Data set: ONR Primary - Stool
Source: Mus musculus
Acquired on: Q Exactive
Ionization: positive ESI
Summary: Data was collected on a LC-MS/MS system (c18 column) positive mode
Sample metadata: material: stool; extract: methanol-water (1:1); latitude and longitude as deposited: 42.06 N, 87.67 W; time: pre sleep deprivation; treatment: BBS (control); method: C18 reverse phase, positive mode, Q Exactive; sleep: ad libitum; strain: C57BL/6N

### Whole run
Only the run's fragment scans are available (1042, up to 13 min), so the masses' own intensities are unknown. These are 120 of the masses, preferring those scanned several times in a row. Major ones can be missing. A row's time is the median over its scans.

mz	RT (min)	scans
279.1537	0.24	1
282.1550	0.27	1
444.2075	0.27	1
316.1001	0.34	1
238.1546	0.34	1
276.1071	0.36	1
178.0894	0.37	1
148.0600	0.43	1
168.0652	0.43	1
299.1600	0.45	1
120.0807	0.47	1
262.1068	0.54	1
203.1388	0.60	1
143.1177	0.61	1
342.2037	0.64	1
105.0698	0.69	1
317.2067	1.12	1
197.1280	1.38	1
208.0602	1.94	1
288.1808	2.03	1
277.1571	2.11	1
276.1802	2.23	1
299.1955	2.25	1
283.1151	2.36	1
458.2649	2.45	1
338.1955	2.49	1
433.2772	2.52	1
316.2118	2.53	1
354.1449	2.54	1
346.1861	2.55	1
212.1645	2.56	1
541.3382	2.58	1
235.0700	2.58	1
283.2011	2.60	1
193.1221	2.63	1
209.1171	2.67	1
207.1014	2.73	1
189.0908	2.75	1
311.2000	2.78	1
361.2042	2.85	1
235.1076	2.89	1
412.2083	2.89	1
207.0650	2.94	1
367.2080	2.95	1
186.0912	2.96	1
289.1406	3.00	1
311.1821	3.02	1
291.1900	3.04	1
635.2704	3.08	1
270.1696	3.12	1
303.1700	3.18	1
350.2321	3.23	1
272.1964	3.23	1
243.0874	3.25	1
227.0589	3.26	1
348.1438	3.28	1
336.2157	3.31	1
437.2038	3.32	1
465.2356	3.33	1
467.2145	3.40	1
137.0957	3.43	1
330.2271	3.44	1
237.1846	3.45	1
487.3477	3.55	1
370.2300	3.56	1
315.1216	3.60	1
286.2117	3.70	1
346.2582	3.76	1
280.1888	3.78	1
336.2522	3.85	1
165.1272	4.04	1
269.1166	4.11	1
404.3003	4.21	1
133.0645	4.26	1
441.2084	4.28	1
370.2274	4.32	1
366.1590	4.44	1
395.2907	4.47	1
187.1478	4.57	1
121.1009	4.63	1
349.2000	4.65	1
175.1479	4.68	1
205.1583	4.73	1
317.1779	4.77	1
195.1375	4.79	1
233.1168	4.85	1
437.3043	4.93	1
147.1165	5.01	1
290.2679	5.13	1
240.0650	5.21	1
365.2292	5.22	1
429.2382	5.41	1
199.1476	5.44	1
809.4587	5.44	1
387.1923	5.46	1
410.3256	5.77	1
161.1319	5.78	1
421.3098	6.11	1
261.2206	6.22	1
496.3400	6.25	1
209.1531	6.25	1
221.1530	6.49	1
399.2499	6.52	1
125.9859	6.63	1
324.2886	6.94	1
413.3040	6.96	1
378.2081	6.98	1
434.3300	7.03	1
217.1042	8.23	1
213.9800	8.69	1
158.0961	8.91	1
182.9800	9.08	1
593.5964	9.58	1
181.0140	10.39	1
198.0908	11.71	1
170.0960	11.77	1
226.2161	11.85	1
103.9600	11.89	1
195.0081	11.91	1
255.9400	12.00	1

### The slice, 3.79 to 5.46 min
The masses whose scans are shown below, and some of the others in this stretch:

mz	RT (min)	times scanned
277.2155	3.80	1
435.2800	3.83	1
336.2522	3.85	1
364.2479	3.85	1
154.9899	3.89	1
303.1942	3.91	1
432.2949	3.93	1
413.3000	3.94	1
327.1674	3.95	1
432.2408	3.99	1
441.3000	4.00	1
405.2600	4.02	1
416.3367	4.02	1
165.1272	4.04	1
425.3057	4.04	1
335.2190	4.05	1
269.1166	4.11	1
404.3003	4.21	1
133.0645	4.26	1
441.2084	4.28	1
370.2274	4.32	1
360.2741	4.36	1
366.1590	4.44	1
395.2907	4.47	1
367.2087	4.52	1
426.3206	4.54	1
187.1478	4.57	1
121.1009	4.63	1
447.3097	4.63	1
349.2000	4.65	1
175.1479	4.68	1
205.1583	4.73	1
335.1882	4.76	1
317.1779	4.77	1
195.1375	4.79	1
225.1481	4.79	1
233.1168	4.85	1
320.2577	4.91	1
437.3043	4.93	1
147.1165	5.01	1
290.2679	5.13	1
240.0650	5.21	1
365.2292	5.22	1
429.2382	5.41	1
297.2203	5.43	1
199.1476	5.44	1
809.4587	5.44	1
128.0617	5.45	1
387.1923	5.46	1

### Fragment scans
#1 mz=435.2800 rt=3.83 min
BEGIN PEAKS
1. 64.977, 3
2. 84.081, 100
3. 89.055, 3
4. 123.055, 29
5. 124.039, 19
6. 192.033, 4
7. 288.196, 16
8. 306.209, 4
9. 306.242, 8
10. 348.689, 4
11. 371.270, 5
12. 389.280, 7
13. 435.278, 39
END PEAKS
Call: Small ions: 124.039 C6H6NO2+, 123.055 C6H7N2O+, 84.081 C5H10N+. Commonly read as 84.081 (lysine or pipecolate immonium), though other structures fit.

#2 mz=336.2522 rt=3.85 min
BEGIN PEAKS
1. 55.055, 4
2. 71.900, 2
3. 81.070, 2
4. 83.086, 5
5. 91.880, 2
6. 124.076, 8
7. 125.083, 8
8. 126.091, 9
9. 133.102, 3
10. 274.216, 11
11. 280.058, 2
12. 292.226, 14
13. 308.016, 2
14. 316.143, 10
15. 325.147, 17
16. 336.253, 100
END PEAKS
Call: Likely formula C20H33NO3 ([M+H]+, ion C20H34NO3+). (p = 0.79).
Fragment ions: 336.253 = C20H34NO3+ (precursor); 292.226 = C18H30NO2+ loss of C2H4O; 274.216 = C18H28NO+ loss of C2H6O2; 133.102 = C10H13+; 126.091 = C7H12NO+; 124.076 = C7H10NO+; 83.086 = C6H11+; 81.070 = C6H9+; 55.055 = C4H7+

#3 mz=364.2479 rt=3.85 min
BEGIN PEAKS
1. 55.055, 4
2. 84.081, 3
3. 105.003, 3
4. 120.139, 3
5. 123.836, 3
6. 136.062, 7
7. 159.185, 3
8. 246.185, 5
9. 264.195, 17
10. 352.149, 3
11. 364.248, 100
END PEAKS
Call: Best ion formula, uncertain: C21H34NO4+. (p = 0.90).
Fragment ions: 364.248 = C21H34NO4+ (precursor); 264.195 = C16H26NO2+; 246.185 = C16H24NO+; 84.081 = C5H10N+; 55.055 = C4H7+
Structure candidates for C21H33NO4 [M+H]+, most likely first: CC(C)(C)OC(=O)N1C(CCCCOCc2ccccc2)COC1(C)C (17%); CC1CC(=O)C23CCCN(C(=O)OC(C)(C)C)CCCC2C(=O)CC3C1 (4%); something else (79%)

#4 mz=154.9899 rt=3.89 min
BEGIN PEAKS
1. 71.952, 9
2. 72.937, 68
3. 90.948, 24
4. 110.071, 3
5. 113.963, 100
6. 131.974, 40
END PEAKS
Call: Reads as inorganic or metal-containing ion. (p = 0.80)

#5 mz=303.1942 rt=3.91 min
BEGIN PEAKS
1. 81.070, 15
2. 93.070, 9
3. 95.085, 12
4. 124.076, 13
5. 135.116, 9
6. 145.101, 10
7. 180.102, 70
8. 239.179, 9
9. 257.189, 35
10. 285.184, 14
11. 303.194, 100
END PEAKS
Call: Best ion formula, uncertain: C19H27O3+. (p = 0.66).
Fragment ions: 303.194 = C19H27O3+ (precursor); 285.184 = C19H25O2+ loss of H2O; 257.189 = C18H25O+ loss of CH2O2; 239.179 = C18H23+ loss of CH2O2 + H2O; 145.101 = C11H13+; 135.116 = C10H15+; 95.085 = C7H11+; 93.070 = C7H9+; 81.070 = C6H9+
Structure candidates for C19H26O3 [M+H]+, most likely first: CC12CCCC3(COC1=O)C1CCC4CC1(CCC23)CC4=O (15%); C=C1C2C3(C)CCCC2(COC3=O)C2CCC3CC12CC3O (5%); CC12CCCC3(OC1=O)C2CCC12CC(=O)C(CCC13C)C2 (5%); something else (75%)

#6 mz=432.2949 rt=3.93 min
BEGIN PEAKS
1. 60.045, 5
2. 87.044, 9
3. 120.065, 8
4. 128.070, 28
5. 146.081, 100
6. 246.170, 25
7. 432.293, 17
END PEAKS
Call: Best ion formula, uncertain: C22H42NO7+. This scan alone may not settle the call. (p = 0.74).
Fragment ions: 432.293 = C22H42NO7+ (precursor); 246.170 = C12H24NO4+; 146.081 = C6H12NO3+; 128.070 = C6H10NO2+; 120.065 = C4H10NO3+; 87.044 = C4H7O2+; 60.045 = C2H6NO+

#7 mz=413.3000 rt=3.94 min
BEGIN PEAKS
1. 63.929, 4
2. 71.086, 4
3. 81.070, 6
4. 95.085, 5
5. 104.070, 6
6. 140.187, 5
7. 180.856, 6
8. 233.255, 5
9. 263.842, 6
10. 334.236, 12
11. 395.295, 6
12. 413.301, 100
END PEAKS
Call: Best ion formula, uncertain: C22H41N2O5+. This scan alone may not settle the call. (p = 0.79).
Fragment ions: 413.301 = C22H41N2O5+ (precursor); 334.236 = C20H32NO3+; 104.070 = C4H10NO2+; 95.085 = C7H11+; 81.070 = C6H9+; 71.086 = C5H11+

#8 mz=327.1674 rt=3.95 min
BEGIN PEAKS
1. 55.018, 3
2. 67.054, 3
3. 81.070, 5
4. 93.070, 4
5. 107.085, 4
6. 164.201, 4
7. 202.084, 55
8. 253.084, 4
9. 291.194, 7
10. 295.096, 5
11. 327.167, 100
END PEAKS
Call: Likely formula C17H24N2O3 ([M+Na]+, ion C17H24N2NaO3+). This scan alone may not settle the call. (p = 0.78).
Fragment ions: 327.167 = C17H24N2NaO3+ (precursor); 253.084 = C14H14NaO3+ loss of C3H10N2; 202.084 = C10H13NNaO2+; 107.085 = C8H11+; 93.070 = C7H9+; 81.070 = C6H9+; 67.054 = C5H7+; 55.018 = C3H3O+

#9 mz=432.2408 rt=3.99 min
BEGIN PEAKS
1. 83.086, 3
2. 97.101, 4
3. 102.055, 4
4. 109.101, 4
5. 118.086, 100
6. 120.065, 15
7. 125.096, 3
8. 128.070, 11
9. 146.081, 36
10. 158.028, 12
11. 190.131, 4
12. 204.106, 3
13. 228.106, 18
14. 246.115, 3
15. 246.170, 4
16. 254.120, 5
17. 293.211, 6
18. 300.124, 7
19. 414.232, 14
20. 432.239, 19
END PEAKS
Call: Small ions: 146.081 C6H12NO3+, 128.070 C6H10NO2+, 120.065 C4H10NO3+, 118.086 C5H12NO2+.

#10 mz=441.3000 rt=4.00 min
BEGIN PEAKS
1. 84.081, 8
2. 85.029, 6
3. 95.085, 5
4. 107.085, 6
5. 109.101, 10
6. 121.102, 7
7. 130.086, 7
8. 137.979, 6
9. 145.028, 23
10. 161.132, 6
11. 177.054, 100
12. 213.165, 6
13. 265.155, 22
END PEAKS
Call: Composition C28H41O4+; not identified further. This scan alone may not settle the call. (p = 0.91).
Fragment ions: 177.054 = C10H9O3+; 161.132 = C12H17+; 145.028 = C9H5O2+; 121.102 = C9H13+; 109.101 = C8H13+; 107.085 = C8H11+; 95.085 = C7H11+; 85.029 = C4H5O2+

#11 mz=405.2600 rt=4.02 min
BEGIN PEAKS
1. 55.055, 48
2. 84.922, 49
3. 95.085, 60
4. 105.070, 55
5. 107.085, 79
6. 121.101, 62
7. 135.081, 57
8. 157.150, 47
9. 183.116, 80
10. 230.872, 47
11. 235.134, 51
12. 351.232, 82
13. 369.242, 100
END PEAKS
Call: Best ion formula, uncertain: C22H38NaO5+. This scan alone may not settle the call. (p = 0.75).
Fragment ions: 183.116 = C14H15+; 135.081 = C9H11O+; 121.101 = C9H13+; 107.085 = C8H11+; 105.070 = C8H9+; 95.085 = C7H11+; 55.055 = C4H7+
Structure candidates for C22H38O5 [M+Na]+, most likely first: misoprostol, CCCCC(C)(O)CC=CC1C(O)CC(=O)C1CCCCCCC(=O)OC (19%); something else (81%)

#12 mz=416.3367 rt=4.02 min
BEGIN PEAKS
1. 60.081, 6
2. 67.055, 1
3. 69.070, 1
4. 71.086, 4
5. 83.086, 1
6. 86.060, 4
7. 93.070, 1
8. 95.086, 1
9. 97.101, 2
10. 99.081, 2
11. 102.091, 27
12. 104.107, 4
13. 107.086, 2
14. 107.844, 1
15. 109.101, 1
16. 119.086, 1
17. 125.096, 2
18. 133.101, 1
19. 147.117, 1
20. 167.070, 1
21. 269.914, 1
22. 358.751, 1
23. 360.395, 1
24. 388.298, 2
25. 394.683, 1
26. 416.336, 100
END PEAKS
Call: Best ion formula, uncertain: C23H46NO5+. (p = 0.85).
Fragment ions: 416.336 = C23H46NO5+ (precursor); 125.096 = C8H13O+; 107.086 = C8H11+; 104.107 = C5H14NO+; 102.091 = C5H12NO+; 99.081 = C6H11O+; 97.101 = C7H13+; 95.086 = C7H11+; 93.070 = C7H9+; 86.060 = C4H8NO+; 71.086 = C5H11+; 69.070 = C5H9+; 60.081 = C3H10N+

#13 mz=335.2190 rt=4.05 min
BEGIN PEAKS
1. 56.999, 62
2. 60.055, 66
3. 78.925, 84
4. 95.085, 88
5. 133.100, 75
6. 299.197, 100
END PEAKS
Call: Composition C18H32NaO4+; not identified further. This ion alone may not settle the call.

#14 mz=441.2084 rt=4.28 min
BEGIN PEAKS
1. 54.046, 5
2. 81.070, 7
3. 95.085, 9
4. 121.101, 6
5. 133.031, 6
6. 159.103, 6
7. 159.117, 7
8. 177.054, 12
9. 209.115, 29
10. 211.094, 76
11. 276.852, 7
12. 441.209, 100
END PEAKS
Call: Likely formula C20H34O9 ([M+Na]+, ion C20H34NaO9+). (p = 0.90).
Fragment ions: 441.209 = C20H34NaO9+ (precursor); 211.094 = C9H16NaO4+; 209.115 = C10H18NaO3+; 177.054 = C10H9O3+; 159.117 = C12H15+; 121.101 = C9H13+; 95.085 = C7H11+; 81.070 = C6H9+

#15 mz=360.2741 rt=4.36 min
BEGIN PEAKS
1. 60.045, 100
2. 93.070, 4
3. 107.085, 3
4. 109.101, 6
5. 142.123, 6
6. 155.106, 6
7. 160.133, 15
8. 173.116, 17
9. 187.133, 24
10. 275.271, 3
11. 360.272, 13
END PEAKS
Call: Composition C19H38NO5+; not identified further. (p = 0.97).
Fragment ions: 360.272 = C19H38NO5+ (precursor); 187.133 = C10H19O3+; 173.116 = C9H17O3+; 160.133 = C8H18NO2+; 155.106 = C9H15O2+; 142.123 = C8H16NO+; 109.101 = C8H13+; 60.045 = C2H6NO+

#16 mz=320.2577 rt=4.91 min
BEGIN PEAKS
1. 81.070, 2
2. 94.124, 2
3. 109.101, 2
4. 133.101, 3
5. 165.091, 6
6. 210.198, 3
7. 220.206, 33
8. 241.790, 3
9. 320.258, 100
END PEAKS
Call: Likely formula C20H33NO2 ([M+H]+, ion C20H34NO2+). (p = 0.78).
Fragment ions: 320.258 = C20H34NO2+ (precursor); 220.206 = C15H26N+; 165.091 = C10H13O2+; 133.101 = C10H13+; 109.101 = C8H13+; 81.070 = C6H9+
Structure candidates for C20H33NO2 [M+H]+, most likely first: CC=C(C)C(=O)OC1CC2CCCC3CCCC(C)(C1CC)N32 (in silico) (20%); something else (80%)

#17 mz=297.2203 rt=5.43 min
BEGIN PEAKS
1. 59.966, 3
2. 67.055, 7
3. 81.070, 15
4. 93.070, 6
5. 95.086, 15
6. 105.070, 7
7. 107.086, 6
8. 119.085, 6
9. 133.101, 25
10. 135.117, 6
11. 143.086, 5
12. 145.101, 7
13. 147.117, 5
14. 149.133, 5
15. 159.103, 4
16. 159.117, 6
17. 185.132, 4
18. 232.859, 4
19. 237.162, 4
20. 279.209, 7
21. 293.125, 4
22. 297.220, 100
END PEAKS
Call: Best ion formula, uncertain: C21H29O+. (p = 0.77).
Fragment ions: 297.220 = C21H29O+ (precursor); 279.209 = C21H27+ loss of H2O; 185.132 = C14H17+; 159.117 = C12H15+; 149.133 = C11H17+; 147.117 = C11H15+; 145.101 = C11H13+; 143.086 = C11H11+; 135.117 = C10H15+; 133.101 = C10H13+; 119.085 = C9H11+; 107.086 = C8H11+; 105.070 = C8H9+; 95.086 = C7H11+; 93.070 = C7H9+; 81.070 = C6H9+; 67.055 = C5H7+
Structure candidates for C21H28O [M+H]+, most likely first: C#CC1(O)CCC2C3CC=C4C=CCCC4C3CCC21CC (10%); something else (90%)

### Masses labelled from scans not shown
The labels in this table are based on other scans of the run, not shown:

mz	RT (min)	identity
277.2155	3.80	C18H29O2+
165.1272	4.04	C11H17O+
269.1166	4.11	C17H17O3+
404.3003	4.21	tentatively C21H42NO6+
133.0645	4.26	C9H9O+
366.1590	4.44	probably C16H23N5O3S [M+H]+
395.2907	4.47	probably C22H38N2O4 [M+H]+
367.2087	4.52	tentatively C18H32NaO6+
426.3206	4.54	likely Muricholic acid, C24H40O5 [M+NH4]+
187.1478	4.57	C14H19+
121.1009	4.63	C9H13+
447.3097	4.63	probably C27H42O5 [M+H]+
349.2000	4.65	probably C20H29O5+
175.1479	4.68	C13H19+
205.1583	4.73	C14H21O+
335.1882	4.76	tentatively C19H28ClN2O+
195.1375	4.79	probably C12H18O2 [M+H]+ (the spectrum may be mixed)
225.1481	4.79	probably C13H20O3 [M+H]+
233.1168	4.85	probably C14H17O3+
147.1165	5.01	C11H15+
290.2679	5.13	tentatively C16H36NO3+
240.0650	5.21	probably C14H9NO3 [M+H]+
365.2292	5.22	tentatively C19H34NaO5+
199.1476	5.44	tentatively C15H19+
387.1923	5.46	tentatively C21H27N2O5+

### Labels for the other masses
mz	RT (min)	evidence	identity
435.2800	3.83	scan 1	unknown
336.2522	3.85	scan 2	probably C20H33NO3 [M+H]+
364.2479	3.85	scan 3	tentatively C21H34NO4+
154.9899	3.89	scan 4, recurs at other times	probably an inorganic or metal-containing ion (perhaps background, or a peak's tail)
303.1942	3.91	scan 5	tentatively C19H27O3+
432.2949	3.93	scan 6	tentatively C22H42NO7+
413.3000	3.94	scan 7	tentatively C22H41N2O5+
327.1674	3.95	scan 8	probably C17H24N2O3 [M+Na]+
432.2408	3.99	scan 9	unknown
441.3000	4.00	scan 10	probably C28H41O4+
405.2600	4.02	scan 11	tentatively C22H38NaO5+
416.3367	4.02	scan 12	tentatively C23H46NO5+
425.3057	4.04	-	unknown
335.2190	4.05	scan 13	probably C18H32NaO4+
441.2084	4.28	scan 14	probably C20H34O9 [M+Na]+
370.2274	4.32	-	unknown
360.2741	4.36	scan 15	C19H38NO5+
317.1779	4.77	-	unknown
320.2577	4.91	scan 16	probably C20H33NO2 [M+H]+
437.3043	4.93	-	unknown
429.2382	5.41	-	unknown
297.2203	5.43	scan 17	tentatively C21H29O+
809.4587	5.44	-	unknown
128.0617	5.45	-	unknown